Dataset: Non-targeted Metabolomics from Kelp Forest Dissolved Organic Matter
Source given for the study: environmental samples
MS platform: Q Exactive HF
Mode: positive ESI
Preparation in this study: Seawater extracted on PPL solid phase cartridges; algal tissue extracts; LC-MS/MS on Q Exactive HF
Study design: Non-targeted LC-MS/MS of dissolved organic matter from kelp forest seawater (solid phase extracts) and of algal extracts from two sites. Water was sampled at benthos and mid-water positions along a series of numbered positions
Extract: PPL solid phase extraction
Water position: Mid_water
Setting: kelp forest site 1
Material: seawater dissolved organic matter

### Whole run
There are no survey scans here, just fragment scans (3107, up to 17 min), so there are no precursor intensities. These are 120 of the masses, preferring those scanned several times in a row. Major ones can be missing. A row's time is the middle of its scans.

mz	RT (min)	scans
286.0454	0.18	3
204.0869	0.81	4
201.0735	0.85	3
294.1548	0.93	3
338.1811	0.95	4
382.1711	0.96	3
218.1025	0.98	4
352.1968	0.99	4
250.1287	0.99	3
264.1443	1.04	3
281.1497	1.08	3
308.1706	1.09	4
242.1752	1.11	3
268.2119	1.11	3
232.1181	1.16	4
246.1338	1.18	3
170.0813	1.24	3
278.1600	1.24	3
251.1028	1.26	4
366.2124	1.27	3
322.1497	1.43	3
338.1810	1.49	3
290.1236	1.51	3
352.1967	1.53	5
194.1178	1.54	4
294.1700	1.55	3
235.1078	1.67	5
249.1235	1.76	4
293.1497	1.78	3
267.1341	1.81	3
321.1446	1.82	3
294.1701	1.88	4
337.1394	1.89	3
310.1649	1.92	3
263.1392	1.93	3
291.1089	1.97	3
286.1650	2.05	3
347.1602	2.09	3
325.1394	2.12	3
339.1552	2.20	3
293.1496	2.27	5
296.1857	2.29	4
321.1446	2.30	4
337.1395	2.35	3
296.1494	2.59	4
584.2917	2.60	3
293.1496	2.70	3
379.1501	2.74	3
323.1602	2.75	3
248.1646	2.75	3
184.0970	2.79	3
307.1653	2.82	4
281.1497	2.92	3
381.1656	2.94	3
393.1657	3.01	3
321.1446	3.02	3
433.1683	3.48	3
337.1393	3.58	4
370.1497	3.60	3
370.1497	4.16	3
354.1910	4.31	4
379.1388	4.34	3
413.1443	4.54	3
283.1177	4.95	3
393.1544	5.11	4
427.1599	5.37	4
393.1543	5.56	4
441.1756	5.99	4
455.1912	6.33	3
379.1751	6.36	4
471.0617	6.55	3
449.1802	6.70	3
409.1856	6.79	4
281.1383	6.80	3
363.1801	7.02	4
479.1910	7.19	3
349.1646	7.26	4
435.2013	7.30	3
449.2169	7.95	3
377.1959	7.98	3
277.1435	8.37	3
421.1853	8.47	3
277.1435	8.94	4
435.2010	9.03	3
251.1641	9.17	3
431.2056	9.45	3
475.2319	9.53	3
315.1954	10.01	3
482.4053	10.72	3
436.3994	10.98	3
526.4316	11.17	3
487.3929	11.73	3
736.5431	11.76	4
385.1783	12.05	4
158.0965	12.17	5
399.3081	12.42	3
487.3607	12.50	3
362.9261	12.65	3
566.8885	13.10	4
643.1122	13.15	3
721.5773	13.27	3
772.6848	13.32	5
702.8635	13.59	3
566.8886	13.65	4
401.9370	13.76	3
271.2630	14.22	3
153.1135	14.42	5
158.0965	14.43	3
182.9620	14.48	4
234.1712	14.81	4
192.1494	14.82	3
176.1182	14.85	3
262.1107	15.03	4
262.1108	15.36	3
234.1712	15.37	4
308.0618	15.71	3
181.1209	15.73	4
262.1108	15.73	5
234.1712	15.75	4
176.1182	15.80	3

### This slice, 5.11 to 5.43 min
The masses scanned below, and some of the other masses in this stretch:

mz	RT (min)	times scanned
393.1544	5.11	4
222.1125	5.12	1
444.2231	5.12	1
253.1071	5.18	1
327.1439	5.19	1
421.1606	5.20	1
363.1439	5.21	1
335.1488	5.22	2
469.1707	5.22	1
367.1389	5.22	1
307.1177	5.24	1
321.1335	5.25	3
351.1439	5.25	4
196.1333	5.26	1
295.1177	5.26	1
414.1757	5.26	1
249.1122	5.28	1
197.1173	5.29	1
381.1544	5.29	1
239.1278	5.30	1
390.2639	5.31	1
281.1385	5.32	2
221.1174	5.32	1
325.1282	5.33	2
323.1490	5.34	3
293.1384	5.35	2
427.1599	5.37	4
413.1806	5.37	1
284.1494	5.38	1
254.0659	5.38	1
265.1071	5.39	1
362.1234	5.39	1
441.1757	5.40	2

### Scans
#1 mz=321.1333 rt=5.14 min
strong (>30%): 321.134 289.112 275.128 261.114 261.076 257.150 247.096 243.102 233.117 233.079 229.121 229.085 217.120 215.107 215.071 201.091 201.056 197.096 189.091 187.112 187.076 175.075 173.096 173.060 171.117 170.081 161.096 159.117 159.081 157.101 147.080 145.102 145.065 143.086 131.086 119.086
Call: Precursor loses C5H8O4 to 189.091, C6H10O4 to 175.075, C6H10O5 to 159.081, C6H8O6 to 145.102. C17H21O6+; most likely C17H20O6 as [M+H]+. No structure assigned.

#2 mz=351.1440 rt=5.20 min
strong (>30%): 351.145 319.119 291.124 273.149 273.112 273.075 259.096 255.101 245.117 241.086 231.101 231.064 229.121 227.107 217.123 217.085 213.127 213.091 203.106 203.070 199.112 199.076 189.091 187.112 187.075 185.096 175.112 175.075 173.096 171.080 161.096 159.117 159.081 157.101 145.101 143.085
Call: C18H23O7+; most likely C18H22O7 as [M+H]+. No structure assigned.

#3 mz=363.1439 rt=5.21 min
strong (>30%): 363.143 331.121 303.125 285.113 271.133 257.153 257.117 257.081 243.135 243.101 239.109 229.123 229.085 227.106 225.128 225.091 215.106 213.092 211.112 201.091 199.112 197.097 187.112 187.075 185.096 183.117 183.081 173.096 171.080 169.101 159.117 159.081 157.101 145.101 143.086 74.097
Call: C19H23O7+; most likely C19H22O7 as [M+H]+. No structure assigned.
Candidates for C19H22O7 [M+H]+, with the chance of each: Nagilactone C, CC(C)c1oc(=O)cc2c1C(O)C1OC(=O)C3(C)C(O)C4OC4C2(C)C13 9% | COC(=O)CC1OC(=O)C=C2C3(C)CCCC4(C)C(=O)OC(C43)C3OC213 3% | other 88%

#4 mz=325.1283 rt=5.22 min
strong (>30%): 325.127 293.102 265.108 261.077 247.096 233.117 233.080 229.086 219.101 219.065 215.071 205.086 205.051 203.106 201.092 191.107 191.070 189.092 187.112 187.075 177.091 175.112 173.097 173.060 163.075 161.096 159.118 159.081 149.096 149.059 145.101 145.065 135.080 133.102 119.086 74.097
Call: The ion is C16H21O7+. Another ion of the same compound would help confirm this.

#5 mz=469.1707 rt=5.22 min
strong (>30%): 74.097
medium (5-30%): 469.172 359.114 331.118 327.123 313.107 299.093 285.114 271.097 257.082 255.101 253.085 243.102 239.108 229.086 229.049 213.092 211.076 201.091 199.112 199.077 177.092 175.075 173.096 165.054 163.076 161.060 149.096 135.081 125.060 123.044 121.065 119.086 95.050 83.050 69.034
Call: Best ion formula, uncertain: C22H29O11+.

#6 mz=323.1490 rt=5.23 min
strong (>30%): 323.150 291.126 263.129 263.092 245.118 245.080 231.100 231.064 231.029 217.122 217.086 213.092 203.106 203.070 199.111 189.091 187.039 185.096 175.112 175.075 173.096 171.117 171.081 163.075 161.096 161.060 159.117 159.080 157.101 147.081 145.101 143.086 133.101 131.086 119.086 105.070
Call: C17H23O6+; most likely C17H22O6 as [M+H]+. No structure assigned.

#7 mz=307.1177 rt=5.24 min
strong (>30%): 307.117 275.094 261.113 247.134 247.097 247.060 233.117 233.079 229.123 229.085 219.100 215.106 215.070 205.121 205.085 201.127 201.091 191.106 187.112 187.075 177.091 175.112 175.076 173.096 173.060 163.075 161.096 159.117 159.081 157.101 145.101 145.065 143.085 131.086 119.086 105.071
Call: The ion is C16H19O6+.

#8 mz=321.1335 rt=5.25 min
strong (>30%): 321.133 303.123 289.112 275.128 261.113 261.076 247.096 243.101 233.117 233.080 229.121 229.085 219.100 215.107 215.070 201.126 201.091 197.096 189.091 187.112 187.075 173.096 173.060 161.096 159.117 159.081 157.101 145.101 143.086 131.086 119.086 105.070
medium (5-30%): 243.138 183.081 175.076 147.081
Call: The ion is C17H21O6+.

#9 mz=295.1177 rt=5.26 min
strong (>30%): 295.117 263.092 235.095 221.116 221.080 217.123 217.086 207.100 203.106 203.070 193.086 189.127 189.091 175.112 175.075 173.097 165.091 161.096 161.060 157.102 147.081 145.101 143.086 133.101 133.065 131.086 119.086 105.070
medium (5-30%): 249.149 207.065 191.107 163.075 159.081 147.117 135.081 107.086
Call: C15H19O6+; most likely C15H18O6 as [M+H]+. No structure assigned.

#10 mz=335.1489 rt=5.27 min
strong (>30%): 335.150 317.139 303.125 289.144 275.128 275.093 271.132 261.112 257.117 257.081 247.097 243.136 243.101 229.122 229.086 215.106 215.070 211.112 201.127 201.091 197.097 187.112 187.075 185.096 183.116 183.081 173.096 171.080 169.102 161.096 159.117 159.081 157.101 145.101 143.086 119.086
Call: The ion is C18H23O6+.

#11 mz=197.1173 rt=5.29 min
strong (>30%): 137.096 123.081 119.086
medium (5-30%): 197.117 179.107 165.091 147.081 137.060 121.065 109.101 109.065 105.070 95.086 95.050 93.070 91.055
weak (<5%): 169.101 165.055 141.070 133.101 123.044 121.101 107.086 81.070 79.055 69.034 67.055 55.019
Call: The ion is C11H17O3+.

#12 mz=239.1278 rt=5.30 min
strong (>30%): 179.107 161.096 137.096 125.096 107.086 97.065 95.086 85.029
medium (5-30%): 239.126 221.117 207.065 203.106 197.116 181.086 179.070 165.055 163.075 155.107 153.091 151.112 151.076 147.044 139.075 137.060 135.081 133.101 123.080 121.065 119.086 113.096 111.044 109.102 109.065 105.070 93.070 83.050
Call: C13H19O4+; most likely C13H18O4 as [M+H]+. No structure assigned.

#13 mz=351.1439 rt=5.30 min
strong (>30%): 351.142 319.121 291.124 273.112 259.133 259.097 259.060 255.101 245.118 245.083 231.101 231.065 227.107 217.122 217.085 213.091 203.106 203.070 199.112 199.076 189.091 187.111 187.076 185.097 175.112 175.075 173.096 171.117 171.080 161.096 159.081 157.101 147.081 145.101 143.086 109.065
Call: Precursor loses C6H10O5 to 189.091, C6H8O6 to 175.112, C6H12O6 to 171.080. C18H23O7+; most likely C18H22O7 as [M+H]+. No structure assigned.

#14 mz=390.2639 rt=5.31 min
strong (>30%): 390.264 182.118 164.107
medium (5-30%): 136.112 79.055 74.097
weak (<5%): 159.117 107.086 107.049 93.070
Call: The ion is C23H36NO4+.

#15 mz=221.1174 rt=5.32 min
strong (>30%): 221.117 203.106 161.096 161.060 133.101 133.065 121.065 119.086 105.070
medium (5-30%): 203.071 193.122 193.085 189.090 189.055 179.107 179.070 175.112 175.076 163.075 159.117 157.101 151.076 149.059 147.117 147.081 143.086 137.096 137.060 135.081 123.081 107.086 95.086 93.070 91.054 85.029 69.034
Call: Elutes with scan 12, and the two masses fit one molecule, C13H18O4, as [M+H]+ there and [M+H-H2O]+ here. That would make the ion C13H17O3+.

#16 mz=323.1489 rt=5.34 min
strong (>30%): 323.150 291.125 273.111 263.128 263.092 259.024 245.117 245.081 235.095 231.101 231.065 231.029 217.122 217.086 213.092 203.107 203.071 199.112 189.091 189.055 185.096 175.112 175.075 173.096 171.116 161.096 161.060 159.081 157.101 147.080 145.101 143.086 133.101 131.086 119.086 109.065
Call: C17H23O6+; most likely C17H22O6 as [M+H]+. No structure assigned.

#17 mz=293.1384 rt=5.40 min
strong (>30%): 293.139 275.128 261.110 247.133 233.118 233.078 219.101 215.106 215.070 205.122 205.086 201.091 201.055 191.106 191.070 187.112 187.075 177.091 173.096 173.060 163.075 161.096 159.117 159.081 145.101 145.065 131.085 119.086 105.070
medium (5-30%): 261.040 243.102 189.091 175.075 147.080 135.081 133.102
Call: The ion is C16H21O5+.

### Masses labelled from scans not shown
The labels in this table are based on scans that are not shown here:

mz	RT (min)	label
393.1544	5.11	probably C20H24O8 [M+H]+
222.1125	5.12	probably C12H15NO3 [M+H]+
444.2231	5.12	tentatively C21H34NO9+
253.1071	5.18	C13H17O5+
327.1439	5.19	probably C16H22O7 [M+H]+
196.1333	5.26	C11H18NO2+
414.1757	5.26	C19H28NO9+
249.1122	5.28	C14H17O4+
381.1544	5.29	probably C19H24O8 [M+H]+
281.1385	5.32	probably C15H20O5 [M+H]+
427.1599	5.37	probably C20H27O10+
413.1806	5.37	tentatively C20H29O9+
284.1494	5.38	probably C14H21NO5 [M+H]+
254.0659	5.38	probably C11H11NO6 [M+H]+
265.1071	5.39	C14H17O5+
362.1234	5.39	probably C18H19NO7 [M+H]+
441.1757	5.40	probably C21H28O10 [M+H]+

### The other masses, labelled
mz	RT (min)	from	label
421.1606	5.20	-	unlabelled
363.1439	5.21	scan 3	probably C19H22O7 [M+H]+
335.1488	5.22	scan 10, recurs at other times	C18H23O6+ (perhaps background, or a peak's tail)
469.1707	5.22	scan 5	tentatively C22H29O11+
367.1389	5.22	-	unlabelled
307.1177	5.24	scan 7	C16H19O6+
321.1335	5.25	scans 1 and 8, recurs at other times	probably C17H20O6 [M+H]+ (perhaps background, or a peak's tail)
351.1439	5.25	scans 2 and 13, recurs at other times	probably C18H22O7 [M+H]+ (perhaps background, or a peak's tail)
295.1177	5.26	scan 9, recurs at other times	probably C15H18O6 [M+H]+ (perhaps background, or a peak's tail)
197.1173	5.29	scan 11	C11H17O3+
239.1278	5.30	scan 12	probably C13H18O4 [M+H]+
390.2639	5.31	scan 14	C23H36NO4+
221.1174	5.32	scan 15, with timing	probably [M+H-H2O]+ of the molecule that gives 239.1278 (C13H18O4)
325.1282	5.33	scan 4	probably C16H21O7+
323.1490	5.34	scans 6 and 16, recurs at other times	probably C17H22O6 [M+H]+ (perhaps background, or a peak's tail)
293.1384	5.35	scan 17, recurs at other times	C16H21O5+ (perhaps background, or a peak's tail)

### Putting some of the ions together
- At 5.30 min, 2 masses probably come from one molecule, C13H18O4: 239.1278 [M+H]+ and 221.1174 [M+H-H2O]+.